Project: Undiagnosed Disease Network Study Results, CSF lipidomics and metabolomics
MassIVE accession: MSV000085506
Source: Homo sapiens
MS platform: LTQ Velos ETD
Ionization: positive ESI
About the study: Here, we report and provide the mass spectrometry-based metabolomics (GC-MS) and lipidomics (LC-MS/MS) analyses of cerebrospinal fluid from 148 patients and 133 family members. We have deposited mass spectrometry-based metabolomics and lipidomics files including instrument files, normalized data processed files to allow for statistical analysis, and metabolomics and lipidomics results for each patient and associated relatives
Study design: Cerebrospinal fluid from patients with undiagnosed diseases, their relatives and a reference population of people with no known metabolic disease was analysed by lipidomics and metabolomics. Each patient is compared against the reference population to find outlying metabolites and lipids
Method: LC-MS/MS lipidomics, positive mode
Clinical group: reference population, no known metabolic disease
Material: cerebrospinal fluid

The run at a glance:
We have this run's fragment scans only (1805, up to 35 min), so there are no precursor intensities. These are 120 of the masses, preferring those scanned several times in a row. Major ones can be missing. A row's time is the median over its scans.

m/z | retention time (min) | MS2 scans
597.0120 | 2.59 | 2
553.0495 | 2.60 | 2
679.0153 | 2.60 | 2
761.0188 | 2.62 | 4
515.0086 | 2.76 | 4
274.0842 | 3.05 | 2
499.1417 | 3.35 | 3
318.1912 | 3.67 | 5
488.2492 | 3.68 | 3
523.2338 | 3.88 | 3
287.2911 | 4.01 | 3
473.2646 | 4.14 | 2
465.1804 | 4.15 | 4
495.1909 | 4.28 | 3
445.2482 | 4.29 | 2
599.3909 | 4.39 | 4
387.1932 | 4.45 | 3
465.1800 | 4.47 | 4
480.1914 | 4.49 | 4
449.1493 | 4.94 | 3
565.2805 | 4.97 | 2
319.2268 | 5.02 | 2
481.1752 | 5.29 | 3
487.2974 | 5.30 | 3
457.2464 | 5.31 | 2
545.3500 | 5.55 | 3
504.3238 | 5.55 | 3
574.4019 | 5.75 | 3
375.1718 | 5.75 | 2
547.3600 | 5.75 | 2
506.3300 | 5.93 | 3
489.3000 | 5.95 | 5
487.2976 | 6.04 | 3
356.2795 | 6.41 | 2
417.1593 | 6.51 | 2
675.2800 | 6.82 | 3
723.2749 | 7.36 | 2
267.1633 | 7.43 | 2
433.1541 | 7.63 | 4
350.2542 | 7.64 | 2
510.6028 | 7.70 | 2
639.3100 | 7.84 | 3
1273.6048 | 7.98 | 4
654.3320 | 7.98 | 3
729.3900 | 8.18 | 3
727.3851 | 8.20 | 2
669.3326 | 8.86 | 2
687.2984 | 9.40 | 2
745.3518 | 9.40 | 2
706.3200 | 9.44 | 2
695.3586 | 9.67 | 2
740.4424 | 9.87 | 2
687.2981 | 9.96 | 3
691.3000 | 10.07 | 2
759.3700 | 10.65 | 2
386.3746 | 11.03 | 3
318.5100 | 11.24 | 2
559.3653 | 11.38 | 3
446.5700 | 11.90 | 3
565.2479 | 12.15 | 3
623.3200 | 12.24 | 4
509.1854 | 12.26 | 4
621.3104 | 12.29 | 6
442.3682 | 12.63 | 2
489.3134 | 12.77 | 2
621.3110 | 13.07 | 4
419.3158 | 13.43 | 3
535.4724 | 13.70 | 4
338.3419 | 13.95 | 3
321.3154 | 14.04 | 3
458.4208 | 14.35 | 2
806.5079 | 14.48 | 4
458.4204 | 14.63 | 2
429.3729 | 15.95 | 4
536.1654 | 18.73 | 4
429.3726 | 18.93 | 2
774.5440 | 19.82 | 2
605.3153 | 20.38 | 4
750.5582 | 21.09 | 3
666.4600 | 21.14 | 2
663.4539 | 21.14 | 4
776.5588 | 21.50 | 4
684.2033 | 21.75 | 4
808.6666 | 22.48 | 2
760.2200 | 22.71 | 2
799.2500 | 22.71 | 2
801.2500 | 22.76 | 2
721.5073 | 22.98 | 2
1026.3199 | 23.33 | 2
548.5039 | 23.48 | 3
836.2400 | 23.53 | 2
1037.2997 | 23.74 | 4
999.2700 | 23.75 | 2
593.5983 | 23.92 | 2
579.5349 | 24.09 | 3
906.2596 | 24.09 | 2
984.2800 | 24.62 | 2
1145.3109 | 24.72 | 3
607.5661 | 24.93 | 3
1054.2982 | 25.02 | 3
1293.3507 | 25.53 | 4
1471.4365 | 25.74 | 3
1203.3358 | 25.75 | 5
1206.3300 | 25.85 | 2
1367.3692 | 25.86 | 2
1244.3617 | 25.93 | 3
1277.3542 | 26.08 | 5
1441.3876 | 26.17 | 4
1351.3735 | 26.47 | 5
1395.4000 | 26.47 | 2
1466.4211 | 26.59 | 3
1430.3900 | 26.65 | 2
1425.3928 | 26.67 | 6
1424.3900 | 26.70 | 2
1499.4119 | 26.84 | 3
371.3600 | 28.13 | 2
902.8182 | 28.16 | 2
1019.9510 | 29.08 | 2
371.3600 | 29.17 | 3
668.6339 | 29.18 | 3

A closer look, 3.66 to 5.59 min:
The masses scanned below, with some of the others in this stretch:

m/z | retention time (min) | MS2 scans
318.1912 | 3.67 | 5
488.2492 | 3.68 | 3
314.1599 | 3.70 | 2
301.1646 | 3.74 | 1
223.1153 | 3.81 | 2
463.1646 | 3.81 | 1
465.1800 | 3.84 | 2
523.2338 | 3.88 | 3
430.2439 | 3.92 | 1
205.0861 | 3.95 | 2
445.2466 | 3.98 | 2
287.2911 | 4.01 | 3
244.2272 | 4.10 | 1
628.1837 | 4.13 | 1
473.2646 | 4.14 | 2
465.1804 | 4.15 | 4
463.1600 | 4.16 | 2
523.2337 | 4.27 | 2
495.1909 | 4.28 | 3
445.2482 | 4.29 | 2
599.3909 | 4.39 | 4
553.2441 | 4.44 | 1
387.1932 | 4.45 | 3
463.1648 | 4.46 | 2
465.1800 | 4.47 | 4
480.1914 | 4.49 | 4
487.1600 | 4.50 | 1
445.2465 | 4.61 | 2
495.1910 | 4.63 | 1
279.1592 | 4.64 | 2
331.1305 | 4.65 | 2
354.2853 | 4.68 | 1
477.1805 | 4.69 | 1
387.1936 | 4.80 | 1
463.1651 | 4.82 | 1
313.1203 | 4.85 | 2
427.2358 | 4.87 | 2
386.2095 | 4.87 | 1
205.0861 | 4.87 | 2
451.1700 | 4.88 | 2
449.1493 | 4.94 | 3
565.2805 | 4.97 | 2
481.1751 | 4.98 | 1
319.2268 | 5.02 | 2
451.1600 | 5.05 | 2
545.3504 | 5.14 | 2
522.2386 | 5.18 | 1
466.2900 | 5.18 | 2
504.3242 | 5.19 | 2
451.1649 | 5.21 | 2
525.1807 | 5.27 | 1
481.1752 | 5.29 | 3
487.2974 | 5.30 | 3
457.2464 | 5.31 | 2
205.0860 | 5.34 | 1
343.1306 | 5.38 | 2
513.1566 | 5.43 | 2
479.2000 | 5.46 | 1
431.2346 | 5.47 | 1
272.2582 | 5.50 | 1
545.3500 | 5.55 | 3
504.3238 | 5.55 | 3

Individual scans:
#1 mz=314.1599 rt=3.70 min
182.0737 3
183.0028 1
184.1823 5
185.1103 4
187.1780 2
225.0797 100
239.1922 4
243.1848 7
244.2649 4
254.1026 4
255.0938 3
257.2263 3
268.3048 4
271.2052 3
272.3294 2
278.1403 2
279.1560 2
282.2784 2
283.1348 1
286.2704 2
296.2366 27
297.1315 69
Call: Best ion formula, uncertain: C15H24NO6+.

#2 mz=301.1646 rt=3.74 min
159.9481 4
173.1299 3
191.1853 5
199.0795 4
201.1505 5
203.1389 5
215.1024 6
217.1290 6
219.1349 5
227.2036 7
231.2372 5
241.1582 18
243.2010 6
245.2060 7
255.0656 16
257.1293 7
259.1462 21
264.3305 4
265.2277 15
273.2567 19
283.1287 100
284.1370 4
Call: Best ion formula, uncertain: C15H25O6+. This ion alone may not settle the call.

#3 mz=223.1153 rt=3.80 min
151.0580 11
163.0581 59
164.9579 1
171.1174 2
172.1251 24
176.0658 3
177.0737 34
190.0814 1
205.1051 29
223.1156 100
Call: C13H19OS+; most likely C13H18OS as [M+H]+. No structure assigned. Confidence 0.92. Likely class: Thiophenols.
Peak formulas, by exact mass: 151.0580 C9H11S+ (C4H8O lost) | 163.0581 C10H11S+ (C3H8O lost) | 177.0737 C11H13S+ (C2H6O lost) | 205.1051 C13H17S+ (H2O lost) | 223.1156 C13H19OS+ precursor

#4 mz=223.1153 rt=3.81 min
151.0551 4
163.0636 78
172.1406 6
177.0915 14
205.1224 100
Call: Composition C13H19OS+; not identified further. This scan alone may not settle the call. Some main peaks are unassigned, so the spectrum may be mixed.

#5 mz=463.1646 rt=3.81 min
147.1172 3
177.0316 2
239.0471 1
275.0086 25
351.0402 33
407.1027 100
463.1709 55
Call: Precursor loses C4H8 to 407.1027. Formula candidates: C21H27N4O6S+, score 0.16. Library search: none.

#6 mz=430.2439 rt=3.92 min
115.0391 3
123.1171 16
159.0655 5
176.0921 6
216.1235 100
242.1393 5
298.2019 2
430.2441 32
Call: [M+H]+ of C21H35NO8, probably COC(=O)CCC(=O)OCCN1C(C)(C)CC(OC(=O)CCC(=O)OC)CC1(C)C. Confidence 0.77.
Peak formulas, by exact mass: 123.1171 C9H15+ | 159.0655 C7H11O4+ | 176.0921 C7H14NO4+ | 216.1235 C10H18NO4+ | 242.1393 C12H20NO4+ | 430.2441 C21H36NO8+ precursor
Possible structures for C21H35NO8 [M+H]+ (probability): COC(=O)CCC(=O)OCCN1C(C)(C)CC(OC(=O)CCC(=O)OC)CC1(C)C: 0.77 | not listed: 0.23

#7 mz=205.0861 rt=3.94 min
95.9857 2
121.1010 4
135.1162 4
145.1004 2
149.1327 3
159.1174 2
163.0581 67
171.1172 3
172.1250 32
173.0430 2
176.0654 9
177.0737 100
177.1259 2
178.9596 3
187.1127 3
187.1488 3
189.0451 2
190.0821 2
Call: Best ion formula, uncertain: C12H13O3+. This scan alone may not settle the call.

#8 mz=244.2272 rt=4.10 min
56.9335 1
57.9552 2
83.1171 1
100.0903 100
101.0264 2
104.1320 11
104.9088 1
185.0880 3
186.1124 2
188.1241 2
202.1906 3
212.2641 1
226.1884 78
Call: Best ion formula, uncertain: C14H30NO2+. Some main peaks are unassigned, so the spectrum may be mixed.

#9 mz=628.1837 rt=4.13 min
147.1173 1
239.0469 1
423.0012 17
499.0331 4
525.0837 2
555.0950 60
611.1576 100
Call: Precursor loses NH3 to 611.1576. Formula candidates: C22H34N3O18+, score 0.56; C34H30NO11+, score 0.19; C25H35NNaO16+, score 0.13. Assuming C22H34N3O18+: fragment formulas: 611.1576 C22H31N2O18+, 555.0950 C18H23N2O18+, 499.0331 C14H15N2O18+, 423.0012 C8H11N2O18+. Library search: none.

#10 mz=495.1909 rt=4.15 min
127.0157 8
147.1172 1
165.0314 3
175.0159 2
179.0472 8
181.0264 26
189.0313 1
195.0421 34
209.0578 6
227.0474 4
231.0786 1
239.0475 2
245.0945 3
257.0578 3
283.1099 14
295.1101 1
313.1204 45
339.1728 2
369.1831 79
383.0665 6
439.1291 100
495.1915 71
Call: Precursor loses C4H8 to 439.1291. Formula candidates: C21H37O9P2+, score 0.21. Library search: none.

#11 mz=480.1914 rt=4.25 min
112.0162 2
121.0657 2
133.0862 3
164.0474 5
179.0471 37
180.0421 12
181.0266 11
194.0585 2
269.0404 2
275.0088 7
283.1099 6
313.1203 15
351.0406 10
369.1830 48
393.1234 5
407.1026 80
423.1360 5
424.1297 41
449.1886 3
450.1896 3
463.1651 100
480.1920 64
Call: Precursor loses NH3 to 463.1651, C4H8 to 424.1297. Formula candidates: C29H26N3O4+, score 0.55. Assuming C29H26N3O4+: peaks explained: 463.1651 C29H23N2O4+, 424.1297 C25H18N3O4+, 423.1360 C26H19N2O4+, 407.1026 C25H15N2O4+, 393.1234 C25H17N2O3+, 369.1830 C26H25O2+. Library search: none.

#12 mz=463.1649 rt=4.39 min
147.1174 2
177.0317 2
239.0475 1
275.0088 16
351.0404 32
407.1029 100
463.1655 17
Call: Precursor loses C4H8 to 407.1029. Formula candidates: C21H27N4O6S+, score 0.16. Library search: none.

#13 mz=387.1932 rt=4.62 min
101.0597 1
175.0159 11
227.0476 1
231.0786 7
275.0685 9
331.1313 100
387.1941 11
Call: Precursor loses C4H8 to 331.1313. Formula candidates: C19H32O6P+, score 0.39. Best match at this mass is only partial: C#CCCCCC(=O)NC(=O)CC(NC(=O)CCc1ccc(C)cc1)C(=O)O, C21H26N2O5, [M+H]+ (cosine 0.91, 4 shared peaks).

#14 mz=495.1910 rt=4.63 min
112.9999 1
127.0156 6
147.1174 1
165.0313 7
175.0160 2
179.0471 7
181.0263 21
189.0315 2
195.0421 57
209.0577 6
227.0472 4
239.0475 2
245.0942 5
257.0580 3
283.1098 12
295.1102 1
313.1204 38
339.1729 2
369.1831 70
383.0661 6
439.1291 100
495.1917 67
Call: Precursor loses C4H8 to 439.1291. Formula candidates: C21H37O9P2+, score 0.21. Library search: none.

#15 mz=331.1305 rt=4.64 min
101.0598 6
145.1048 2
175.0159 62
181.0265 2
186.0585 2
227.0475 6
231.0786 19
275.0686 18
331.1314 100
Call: Best ion formula, uncertain: C15H24O6P+. Confidence 0.50.
Peak formulas, by exact mass: 101.0598 C5H9O2+ | 175.0159 C6H8O4P+ | 227.0475 C10H12O4P+ | 231.0786 C10H16O4P+ | 275.0686 C11H16O6P+ (C4H8 lost) | 331.1314 C15H24O6P+ precursor
Possible structures for C15H23O6P [M+H]+ (probability): CCCCOP(=O)(OCC1(CO)COC1)Oc1ccccc1 (in silico): 0.15 | not listed: 0.85

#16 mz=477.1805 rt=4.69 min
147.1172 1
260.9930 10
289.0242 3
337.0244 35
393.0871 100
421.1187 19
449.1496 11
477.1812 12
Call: Precursor loses C2H4 to 449.1496, C4H8 to 421.1187. Formula candidates: C21H33O10S+, score 0.24. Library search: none.

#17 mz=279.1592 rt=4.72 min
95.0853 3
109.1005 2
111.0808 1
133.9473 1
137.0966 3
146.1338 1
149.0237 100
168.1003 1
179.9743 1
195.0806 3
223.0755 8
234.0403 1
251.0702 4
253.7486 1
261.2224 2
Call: Tentatively Dibutyl phthalate, CCCCOC(=O)c1ccccc1C(=O)OCCCC or a related isomer (C16H22O4, [M+H]+). Confidence 0.51. Likely class: Benzene and substituted derivatives.
Peak formulas, by exact mass: 149.0237 C8H5O3+

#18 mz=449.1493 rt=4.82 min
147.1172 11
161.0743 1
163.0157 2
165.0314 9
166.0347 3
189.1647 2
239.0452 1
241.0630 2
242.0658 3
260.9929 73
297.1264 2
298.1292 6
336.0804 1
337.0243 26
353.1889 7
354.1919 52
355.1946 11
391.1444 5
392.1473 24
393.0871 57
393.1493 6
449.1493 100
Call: Precursor loses C4H8 to 393.0871. Low-mass fragments fit 147.1172 C11H15+. No formula scored well. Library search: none.

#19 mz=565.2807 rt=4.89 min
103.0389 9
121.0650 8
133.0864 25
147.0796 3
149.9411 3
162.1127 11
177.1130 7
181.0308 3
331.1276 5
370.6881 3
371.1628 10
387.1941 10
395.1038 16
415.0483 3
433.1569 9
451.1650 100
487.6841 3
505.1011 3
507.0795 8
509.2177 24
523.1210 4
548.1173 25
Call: Precursor loses C4H8 to 509.2177. Low-mass fragments fit 103.0389 C4H7O3+. No formula scored well. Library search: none.

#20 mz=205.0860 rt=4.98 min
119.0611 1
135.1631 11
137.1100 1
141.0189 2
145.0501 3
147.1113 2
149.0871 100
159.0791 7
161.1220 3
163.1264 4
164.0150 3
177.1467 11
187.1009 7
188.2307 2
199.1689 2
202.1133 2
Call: Best ion formula, uncertain: C12H13O3+. This scan alone may not settle the call. Some main peaks are unassigned, so the spectrum may be mixed.

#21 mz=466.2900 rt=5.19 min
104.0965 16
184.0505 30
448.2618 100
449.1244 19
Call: Best ion formula, uncertain: C22H45NO7P+. This scan alone may not settle the call. Confidence 0.72.

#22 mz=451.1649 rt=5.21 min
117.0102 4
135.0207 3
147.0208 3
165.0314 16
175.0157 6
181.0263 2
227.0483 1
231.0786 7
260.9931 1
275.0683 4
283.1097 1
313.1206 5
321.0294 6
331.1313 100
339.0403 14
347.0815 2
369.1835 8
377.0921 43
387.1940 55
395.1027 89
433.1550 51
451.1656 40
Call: Precursor loses H2O to 433.1550, C4H8 to 395.1027. Formula candidates: C21H28N2O7P+, score 0.22. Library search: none.

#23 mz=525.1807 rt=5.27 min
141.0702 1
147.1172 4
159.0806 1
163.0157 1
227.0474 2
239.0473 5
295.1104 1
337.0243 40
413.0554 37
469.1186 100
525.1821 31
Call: Best ion formula, uncertain: C25H35O8P2+. Confidence 0.67.
Peak formulas, by exact mass: 147.1172 C11H15+ | 239.0473 C11H12O4P+ | 337.0243 C11H15O8P2+ | 413.0554 C17H19O8P2+ | 469.1186 C21H27O8P2+ (C4H8 lost) | 525.1821 C25H35O8P2+ precursor
Possible structures for C25H34O8P2 [M+H]+ (probability): CC(C)(C)c1ccc(OP2(=O)OCC3(COP(=O)(Oc4ccccc4)OC3)CO2)c(C(C)(C)C)c1 (in silico): 0.13 | not listed: 0.87

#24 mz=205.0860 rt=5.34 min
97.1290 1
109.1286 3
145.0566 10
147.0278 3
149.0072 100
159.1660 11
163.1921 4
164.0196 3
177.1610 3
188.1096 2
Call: Best ion formula, uncertain: C12H13O3+. This scan alone may not settle the call. Some main peaks are unassigned, so the spectrum may be mixed.

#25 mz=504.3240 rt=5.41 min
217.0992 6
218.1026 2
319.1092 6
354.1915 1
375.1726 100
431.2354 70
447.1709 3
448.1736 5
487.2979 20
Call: Best ion formula, uncertain: C29H47NO4P+. Confidence 0.59.
Peak formulas, by exact mass: 217.0992 C10H18O3P+ | 319.1092 C17H20O4P+ | 375.1726 C21H28O4P+ | 431.2354 C25H36O4P+ (C4H11N lost) | 487.2979 C29H44O4P+ (NH3 lost)
Possible structures for C29H43O4P [M+NH4]+ (probability): CC(C)(C)c1cc2c(c(C(C)(C)C)c1)OP(=O)(O)Oc1c(cc(C(C)(C)C)cc1C(C)(C)C)C2: 0.47 | not listed: 0.53

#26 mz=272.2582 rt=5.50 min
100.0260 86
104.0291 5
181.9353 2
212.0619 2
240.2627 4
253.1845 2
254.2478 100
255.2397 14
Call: Composition C16H34NO2+; not identified further. Confidence 0.98.
Peak formulas, by exact mass: 254.2478 C16H32NO+ (H2O lost)
Possible structures for C16H33NO2 [M+H]+ (probability): 3-dehydrohexadecasphinganine, CCCCCCCCCCCCCC(=O)C(N)CO: 0.12 | not listed: 0.88

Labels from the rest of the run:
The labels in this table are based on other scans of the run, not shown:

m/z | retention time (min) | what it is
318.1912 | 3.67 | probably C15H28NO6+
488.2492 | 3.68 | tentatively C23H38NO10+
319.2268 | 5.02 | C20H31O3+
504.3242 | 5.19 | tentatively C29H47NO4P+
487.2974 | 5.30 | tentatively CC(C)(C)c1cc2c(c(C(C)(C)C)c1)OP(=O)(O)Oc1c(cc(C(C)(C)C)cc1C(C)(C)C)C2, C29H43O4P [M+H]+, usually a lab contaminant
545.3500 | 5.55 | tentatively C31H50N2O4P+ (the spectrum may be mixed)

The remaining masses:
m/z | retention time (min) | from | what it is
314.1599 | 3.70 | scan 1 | tentatively C15H24NO6+
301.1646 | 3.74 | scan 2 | tentatively C15H25O6+
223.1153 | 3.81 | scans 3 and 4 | probably C13H18OS [M+H]+
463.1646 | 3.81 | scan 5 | no label
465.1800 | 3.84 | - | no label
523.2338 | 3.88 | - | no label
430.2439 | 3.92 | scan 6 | likely COC(=O)CCC(=O)OCCN1C(C)(C)CC(OC(=O)CCC(=O)OC)CC1(C)C, C21H35NO8 [M+H]+, usually a lab contaminant
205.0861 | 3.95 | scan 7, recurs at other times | tentatively C12H13O3+ (perhaps background, or a peak's tail)
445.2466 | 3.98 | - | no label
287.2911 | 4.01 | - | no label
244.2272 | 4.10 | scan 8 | tentatively C14H30NO2+ (the spectrum may be mixed)
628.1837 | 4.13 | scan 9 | no label
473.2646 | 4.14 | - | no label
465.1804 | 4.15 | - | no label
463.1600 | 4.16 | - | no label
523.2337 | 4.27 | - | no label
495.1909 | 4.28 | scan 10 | no label
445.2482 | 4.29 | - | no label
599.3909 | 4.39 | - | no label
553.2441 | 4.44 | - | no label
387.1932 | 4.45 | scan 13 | no label
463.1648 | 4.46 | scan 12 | no label
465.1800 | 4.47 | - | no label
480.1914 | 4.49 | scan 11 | no label
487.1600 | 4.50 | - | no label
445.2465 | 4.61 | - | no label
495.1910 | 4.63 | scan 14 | no label
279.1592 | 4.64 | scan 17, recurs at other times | tentatively Dibutyl phthalate or an isomer, C16H22O4 [M+H]+, usually a lab contaminant (perhaps background, or a peak's tail)
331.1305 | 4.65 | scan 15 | tentatively C15H24O6P+
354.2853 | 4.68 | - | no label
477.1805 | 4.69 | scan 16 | no label
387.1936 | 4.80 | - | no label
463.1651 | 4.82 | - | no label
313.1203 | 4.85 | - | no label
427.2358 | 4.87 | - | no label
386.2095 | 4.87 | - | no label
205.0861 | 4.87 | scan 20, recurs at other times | tentatively C12H13O3+ (the spectrum may be mixed) (perhaps background, or a peak's tail)
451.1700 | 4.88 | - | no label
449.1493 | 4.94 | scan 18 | no label
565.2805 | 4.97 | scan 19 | no label
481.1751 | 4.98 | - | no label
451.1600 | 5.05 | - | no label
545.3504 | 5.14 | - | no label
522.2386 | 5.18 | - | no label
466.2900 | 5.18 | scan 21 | tentatively C22H45NO7P+
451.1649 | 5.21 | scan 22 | no label
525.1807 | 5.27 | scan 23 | tentatively C25H35O8P2+
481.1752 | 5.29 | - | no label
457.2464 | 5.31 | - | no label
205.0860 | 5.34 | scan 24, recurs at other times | tentatively C12H13O3+ (the spectrum may be mixed) (perhaps background, or a peak's tail)
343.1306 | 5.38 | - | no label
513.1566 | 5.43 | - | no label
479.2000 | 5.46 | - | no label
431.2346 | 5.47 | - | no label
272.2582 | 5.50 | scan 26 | C16H34NO2+
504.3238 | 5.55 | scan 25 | tentatively C29H47NO4P+